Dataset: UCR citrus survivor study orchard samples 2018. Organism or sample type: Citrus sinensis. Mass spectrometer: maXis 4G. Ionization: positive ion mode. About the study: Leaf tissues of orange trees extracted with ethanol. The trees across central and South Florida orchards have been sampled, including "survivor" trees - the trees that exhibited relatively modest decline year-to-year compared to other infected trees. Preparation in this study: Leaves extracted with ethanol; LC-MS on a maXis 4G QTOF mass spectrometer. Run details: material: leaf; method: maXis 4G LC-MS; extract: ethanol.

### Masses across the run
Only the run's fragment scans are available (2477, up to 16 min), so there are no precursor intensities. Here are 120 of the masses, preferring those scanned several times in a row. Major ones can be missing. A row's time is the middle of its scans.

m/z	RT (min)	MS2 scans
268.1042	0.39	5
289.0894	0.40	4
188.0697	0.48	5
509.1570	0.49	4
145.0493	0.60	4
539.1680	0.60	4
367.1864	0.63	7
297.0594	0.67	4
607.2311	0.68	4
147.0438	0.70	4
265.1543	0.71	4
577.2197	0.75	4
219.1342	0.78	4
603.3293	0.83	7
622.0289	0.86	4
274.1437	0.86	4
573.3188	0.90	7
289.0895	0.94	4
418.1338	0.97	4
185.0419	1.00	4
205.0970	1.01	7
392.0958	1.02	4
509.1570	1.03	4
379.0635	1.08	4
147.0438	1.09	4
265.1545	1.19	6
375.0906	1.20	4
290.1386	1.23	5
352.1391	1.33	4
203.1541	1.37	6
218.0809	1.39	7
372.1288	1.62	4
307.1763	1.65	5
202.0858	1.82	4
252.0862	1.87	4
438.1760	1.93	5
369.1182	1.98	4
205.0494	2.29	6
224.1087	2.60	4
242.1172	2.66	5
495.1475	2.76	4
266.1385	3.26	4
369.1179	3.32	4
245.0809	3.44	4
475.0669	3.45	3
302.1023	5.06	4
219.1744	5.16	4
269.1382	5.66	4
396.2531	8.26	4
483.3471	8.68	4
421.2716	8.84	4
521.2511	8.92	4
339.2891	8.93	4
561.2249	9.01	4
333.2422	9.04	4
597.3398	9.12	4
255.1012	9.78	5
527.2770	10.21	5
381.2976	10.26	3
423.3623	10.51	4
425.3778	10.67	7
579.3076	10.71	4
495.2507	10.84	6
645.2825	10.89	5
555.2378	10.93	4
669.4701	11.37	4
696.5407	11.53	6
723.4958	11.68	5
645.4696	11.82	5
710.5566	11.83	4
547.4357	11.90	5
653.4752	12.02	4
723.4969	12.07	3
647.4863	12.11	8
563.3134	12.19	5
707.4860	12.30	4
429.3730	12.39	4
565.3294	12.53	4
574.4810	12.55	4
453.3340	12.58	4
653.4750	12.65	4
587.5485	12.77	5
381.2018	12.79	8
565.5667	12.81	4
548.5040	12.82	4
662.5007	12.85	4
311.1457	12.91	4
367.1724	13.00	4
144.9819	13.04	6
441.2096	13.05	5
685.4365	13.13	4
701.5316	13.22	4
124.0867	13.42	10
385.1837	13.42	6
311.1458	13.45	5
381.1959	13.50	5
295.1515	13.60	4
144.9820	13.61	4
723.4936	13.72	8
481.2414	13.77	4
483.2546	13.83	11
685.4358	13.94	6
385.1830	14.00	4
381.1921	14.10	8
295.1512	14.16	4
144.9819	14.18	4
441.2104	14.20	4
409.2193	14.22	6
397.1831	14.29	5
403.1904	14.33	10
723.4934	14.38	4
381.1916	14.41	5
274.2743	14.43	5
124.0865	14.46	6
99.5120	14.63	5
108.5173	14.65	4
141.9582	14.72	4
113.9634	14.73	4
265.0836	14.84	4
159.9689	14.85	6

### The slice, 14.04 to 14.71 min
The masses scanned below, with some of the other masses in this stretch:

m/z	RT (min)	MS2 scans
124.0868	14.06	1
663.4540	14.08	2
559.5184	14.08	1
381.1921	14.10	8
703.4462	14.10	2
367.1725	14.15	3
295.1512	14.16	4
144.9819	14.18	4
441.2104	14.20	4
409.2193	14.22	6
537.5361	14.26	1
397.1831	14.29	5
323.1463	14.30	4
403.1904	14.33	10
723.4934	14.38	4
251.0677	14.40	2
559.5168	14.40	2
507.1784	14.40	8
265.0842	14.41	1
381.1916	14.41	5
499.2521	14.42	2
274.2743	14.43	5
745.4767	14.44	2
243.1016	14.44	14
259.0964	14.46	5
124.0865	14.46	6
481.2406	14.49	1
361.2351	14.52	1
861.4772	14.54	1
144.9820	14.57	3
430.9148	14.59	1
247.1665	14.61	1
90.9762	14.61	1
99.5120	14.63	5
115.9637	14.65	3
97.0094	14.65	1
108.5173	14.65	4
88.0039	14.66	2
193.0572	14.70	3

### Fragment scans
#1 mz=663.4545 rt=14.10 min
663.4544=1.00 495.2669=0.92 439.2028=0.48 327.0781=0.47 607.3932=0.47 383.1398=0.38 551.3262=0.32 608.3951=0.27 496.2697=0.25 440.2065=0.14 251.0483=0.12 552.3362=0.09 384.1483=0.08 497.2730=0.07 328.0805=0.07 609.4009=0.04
Level 2: Tris(2,4-di-tert-butylphenyl)phosphate | C42H63O4P | [M+H]+ | CC(C)(C)c1ccc(OP(=O)(Oc2ccc(C(C)(C)C)cc2C(C)(C)C)Oc2ccc(C(C)(C)C)cc2C(C)(C)C)c(C(C)(C)C)c1. (Organic acids and derivatives / Organic phosphoric acids and derivatives).
Fragment ions:
m/z 663.4544 precursor
m/z 608.3951 C38H57O4P+•
m/z 552.3362 C34H49O4P+•
m/z 551.3262 C34H48O4P+ (C8H16 lost)
m/z 495.2669 C30H40O4P+ (C12H24 lost)
m/z 439.2028 C26H32O4P+
m/z 383.1398 C22H24O4P+

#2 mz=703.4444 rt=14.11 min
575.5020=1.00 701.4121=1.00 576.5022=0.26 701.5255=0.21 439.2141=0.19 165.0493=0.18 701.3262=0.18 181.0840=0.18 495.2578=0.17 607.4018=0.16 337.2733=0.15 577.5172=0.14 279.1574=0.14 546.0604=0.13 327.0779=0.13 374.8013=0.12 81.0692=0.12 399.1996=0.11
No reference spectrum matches. No formula scored well. Fragments with one fitting formula: 81.0692 C6H9+.

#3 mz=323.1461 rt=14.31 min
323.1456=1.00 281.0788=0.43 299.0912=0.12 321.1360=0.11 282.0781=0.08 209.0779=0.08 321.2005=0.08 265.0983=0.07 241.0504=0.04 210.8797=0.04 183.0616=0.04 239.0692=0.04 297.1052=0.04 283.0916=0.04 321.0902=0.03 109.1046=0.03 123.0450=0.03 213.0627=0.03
Tentative composition C15H24NaO6+. This scan alone may not settle the call.

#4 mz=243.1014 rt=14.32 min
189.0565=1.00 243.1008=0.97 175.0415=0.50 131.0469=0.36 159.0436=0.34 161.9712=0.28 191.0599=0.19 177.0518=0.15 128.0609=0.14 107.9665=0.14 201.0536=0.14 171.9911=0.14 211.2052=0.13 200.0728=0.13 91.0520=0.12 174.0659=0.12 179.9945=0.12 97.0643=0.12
Ion formula C15H15O3+; adduct and structure open. Some main peaks are unassigned, so the spectrum may be mixed.

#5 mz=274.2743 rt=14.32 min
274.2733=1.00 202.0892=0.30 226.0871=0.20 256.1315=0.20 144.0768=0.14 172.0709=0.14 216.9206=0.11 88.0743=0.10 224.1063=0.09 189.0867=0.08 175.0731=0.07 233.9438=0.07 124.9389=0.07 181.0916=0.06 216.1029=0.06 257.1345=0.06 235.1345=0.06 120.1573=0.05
Tentative composition C16H36NO2+. This scan alone may not settle the call.

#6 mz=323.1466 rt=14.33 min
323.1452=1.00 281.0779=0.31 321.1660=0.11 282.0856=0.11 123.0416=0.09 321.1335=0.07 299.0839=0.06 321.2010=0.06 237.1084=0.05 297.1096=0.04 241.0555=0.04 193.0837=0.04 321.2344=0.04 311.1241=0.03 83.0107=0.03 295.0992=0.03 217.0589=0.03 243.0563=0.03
Tentative composition C15H24NaO6+. This scan alone may not settle the call.

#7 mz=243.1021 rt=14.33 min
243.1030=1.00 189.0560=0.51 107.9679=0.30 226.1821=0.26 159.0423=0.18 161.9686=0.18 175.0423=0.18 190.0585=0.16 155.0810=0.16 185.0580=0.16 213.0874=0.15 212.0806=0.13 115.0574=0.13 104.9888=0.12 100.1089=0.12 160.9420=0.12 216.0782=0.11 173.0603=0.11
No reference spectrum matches. No formula scored well.

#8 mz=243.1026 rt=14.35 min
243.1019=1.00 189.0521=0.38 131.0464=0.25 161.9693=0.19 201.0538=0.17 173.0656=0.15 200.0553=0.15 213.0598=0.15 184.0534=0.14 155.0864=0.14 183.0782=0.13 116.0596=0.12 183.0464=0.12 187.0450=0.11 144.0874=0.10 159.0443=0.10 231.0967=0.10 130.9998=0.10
Ion formula C15H15O3+; adduct and structure open. This scan alone may not settle the call. Some main peaks are unassigned, so the spectrum may be mixed.

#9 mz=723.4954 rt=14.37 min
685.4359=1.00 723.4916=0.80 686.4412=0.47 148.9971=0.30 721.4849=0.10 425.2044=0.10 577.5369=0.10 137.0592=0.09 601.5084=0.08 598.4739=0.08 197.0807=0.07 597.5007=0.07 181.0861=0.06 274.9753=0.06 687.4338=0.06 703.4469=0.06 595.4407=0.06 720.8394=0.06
Tentative composition C41H72O8P+. This scan alone may not settle the call. Some main peaks are unassigned, so the spectrum may be mixed.

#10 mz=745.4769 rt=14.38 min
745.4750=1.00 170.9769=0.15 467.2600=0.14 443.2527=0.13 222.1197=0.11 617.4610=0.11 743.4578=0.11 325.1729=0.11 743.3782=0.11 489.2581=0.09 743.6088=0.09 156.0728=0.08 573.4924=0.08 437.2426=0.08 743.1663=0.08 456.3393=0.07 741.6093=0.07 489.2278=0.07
Tentative composition C41H71NaO8P+. This ion alone may not settle the call.

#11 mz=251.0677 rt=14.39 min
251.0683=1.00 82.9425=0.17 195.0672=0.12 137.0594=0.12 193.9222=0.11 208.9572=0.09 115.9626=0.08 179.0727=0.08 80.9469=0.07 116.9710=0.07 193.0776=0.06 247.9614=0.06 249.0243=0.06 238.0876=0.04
Ion formula C14H12NaO3+; adduct and structure open. This ion alone may not settle the call.

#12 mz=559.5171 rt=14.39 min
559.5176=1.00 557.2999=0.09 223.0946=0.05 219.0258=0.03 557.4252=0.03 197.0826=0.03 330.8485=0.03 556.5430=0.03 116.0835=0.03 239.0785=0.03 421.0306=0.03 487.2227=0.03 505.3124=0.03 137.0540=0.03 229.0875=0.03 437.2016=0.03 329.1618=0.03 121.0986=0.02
Tentative composition C34H68N2NaO2+. This ion alone may not settle the call.

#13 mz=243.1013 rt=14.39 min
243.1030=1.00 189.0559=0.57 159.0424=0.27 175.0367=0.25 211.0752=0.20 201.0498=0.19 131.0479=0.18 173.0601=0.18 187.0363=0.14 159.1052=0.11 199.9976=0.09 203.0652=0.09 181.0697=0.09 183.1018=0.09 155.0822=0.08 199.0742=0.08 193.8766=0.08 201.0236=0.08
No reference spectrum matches. No formula scored well. Mass differences fit CH4O to 211.0752.

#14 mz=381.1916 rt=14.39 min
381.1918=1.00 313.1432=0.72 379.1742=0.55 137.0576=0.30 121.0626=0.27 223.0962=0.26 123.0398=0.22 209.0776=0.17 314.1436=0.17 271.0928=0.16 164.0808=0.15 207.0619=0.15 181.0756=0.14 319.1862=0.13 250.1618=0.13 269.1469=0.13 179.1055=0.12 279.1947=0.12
Tentative composition C20H29O7+. This scan alone may not settle the call.

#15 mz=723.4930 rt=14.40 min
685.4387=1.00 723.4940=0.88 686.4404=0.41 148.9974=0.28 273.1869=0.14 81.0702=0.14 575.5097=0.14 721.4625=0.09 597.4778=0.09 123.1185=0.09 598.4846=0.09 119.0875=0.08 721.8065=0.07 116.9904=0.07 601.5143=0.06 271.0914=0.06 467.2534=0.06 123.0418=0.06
Tentative composition C39H73NaO8P+. Some main peaks are unassigned, so the spectrum may be mixed.

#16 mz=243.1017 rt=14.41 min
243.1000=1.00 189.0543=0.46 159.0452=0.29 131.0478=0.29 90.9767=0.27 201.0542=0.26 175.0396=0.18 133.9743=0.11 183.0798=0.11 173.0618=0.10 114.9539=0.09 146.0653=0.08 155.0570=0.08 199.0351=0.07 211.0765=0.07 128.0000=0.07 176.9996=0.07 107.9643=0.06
Ion formula C15H15O3+; adduct and structure open.

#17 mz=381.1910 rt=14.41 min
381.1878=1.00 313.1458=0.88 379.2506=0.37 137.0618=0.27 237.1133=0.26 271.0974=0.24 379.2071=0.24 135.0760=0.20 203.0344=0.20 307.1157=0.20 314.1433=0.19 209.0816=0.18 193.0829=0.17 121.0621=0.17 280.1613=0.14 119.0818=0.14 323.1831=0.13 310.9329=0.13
Tentative composition C20H29O7+. This scan alone may not settle the call. Some main peaks are unassigned, so the spectrum may be mixed.

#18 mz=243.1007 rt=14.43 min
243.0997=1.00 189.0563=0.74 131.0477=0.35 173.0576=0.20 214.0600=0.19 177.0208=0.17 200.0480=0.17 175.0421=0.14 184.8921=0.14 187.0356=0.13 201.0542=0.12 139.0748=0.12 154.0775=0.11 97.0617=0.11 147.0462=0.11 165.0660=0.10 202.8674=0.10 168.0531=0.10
Ion formula C15H15O3+; adduct and structure open. This scan alone may not settle the call.

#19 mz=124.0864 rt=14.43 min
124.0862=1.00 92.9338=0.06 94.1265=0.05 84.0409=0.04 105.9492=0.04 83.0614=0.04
Tentative composition C6H10N3+. This scan alone may not settle the call.

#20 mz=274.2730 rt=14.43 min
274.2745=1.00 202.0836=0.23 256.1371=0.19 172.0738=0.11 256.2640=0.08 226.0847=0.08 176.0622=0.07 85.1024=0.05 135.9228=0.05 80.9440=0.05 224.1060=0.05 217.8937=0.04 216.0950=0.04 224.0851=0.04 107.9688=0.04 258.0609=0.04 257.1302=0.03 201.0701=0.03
Tentative composition C16H36NO2+. This scan alone may not settle the call.

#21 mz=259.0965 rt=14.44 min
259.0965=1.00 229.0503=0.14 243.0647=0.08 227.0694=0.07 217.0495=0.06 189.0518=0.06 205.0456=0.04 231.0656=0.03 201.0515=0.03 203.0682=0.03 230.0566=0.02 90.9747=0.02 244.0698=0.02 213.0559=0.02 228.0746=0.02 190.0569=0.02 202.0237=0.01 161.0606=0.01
Ion formula C15H15O4+; adduct and structure open. This scan alone may not settle the call.

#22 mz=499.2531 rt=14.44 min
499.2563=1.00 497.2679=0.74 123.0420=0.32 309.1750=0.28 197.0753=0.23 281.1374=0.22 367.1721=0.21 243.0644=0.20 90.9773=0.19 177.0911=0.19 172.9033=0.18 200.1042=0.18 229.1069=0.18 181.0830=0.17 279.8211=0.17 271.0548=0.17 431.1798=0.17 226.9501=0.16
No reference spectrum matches. No formula scored well.

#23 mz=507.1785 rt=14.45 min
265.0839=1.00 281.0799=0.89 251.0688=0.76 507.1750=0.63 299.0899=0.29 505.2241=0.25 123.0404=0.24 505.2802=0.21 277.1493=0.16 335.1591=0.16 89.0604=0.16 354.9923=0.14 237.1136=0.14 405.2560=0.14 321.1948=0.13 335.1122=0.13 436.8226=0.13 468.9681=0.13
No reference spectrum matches. Ranked ion formulas (unconfirmed): C24H31N2O8S+, score 0.11.

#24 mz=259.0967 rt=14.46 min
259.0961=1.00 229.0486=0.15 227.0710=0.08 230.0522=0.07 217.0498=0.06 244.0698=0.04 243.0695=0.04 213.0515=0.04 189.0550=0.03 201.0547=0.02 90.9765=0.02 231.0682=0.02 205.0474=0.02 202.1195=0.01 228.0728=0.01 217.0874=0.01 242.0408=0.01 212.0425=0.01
Ion formula C15H15O4+; adduct and structure open. This scan alone may not settle the call.

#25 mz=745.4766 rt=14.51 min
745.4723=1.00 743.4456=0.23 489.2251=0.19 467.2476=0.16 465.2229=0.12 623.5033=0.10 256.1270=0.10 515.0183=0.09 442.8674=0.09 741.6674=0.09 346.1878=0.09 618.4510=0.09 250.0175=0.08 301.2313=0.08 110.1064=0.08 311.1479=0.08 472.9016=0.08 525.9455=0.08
Tentative composition C41H71NaO8P+. This ion alone may not settle the call.

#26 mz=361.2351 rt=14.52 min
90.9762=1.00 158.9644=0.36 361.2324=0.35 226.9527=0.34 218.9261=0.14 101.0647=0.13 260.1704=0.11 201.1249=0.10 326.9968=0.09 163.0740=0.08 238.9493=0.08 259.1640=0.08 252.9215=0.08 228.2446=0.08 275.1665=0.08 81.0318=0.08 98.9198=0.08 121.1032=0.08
Tentative composition C20H34NaO4+. This scan alone may not settle the call. Some main peaks are unassigned, so the spectrum may be mixed.

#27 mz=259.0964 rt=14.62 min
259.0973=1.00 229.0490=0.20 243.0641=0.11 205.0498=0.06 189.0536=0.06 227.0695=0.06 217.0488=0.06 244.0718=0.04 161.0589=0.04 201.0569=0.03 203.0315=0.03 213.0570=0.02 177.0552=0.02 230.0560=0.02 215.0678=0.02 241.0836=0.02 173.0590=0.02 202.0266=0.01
C15H15O4+; most likely C15H14O4 as [M+H]+. No structure assigned.
Fragment ions:
m/z 259.0973 precursor
m/z 244.0718 C14H12O4+•
m/z 243.0641 C14H11O4+ (CH4 lost)
m/z 229.0490 C13H9O4+ (C2H6 lost)
m/z 227.0695 C14H11O3+ (CH4O lost)
m/z 217.0488 C12H9O4+ (C3H6 lost)
m/z 205.0498 C11H9O4+ (C4H6 lost)
m/z 189.0536 C11H9O3+ (C4H6O lost)
m/z 177.0552 C10H9O3+ (C5H6O lost)
m/z 173.0590 C11H9O2+ (C4H6O2 lost)
m/z 161.0589 C10H9O2+ (C5H6O2 lost)
Candidates for C15H14O4 [M+H]+, with the chance of each:
24% Xanthoxyletin, COc1c2c(cc3oc(=O)ccc13)OC(C)(C)C=C2
7% 5-Methoxyseselin, COc1cc2c(c3oc(=O)ccc13)C=CC(C)(C)O2
69% something else

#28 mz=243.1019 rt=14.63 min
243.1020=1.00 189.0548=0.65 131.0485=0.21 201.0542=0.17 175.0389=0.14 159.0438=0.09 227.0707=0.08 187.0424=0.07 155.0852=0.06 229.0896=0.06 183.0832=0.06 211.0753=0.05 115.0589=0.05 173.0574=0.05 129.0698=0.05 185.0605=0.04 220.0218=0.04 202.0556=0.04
Ion formula C15H15O3+; adduct and structure open. Class: Coumarins and derivatives.
Fragment ions:
m/z 243.1020 precursor
m/z 227.0707 C14H11O3+ (CH4 lost)
m/z 211.0753 C14H11O2+ (CH4O lost)
m/z 201.0542 C12H9O3+ (C3H6 lost)
m/z 189.0548 C11H9O3+ (C4H6 lost)
m/z 175.0389 C10H7O3+ (C5H8 lost)
m/z 159.0438 C10H7O2+ (C5H8O lost)
m/z 155.0852 C12H11+ (C3H4O3 lost)
m/z 131.0485 C9H7O+ (C6H8O2 lost)
m/z 129.0698 C10H9+ (C5H6O3 lost)

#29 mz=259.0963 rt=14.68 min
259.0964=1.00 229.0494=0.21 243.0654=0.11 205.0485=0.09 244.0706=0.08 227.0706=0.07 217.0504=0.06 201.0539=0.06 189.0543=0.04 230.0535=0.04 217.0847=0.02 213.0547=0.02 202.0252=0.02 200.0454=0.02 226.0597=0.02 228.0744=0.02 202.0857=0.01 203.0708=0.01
C15H15O4+; most likely C15H14O4 as [M+H]+. No structure assigned. Class: Coumarins and derivatives.
Fragment ions:
m/z 259.0964 precursor
m/z 243.0654 C14H11O4+ (CH4 lost)
m/z 229.0494 C13H9O4+ (C2H6 lost)
m/z 227.0706 C14H11O3+ (CH4O lost)
m/z 217.0847 C13H13O3+ (C2H2O lost)
m/z 213.0547 C13H9O3+ (C2H6O lost)
m/z 205.0485 C11H9O4+ (C4H6 lost)
m/z 203.0708 C12H11O3+ (C3H4O lost)
m/z 202.0252 C11H6O4+•
m/z 201.0539 C12H9O3+ (C3H6O lost)
m/z 189.0543 C11H9O3+ (C4H6O lost)
Candidates for C15H14O4 [M+H]+, with the chance of each:
24% Xanthoxyletin, COc1c2c(cc3oc(=O)ccc13)OC(C)(C)C=C2
7% 5-Methoxyseselin, COc1cc2c(c3oc(=O)ccc13)C=CC(C)(C)O2
69% something else

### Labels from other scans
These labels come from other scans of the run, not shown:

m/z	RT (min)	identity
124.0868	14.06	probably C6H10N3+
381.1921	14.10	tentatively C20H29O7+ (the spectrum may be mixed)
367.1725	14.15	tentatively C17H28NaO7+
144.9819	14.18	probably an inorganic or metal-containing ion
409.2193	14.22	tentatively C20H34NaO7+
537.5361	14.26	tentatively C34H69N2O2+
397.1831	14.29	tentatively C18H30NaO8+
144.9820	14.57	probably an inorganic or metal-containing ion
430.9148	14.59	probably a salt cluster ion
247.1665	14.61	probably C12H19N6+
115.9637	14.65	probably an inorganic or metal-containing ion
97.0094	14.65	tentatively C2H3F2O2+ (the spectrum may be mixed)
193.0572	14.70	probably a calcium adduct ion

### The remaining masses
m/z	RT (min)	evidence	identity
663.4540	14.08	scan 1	putatively Tris(2,4-di-tert-butylphenyl)phosphate, C42H63O4P [M+H]+, usually a lab contaminant
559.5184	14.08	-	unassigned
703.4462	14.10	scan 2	unassigned
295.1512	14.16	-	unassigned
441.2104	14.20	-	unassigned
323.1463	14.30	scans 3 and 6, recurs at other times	tentatively C15H24NaO6+ (perhaps background, or a peak's tail)
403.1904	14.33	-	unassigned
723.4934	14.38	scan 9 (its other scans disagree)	tentatively C41H72O8P+ (the spectrum may be mixed)
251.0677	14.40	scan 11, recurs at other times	probably C14H12NaO3+ (perhaps background, or a peak's tail)
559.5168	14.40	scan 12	tentatively C34H68N2NaO2+
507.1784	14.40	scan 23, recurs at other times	unassigned (perhaps background, or a peak's tail)
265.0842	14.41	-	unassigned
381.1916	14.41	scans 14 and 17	tentatively C20H29O7+
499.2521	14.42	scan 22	unassigned
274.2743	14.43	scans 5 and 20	tentatively C16H36NO2+
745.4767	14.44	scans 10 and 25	tentatively C41H71NaO8P+
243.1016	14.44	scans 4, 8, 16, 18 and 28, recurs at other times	probably C15H15O3+ (the spectrum may be mixed) (perhaps background, or a peak's tail)
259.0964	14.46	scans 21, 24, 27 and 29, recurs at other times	probably C15H14O4 [M+H]+ (perhaps background, or a peak's tail)
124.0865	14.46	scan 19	tentatively C6H10N3+
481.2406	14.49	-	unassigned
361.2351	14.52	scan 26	tentatively C20H34NaO4+ (the spectrum may be mixed)
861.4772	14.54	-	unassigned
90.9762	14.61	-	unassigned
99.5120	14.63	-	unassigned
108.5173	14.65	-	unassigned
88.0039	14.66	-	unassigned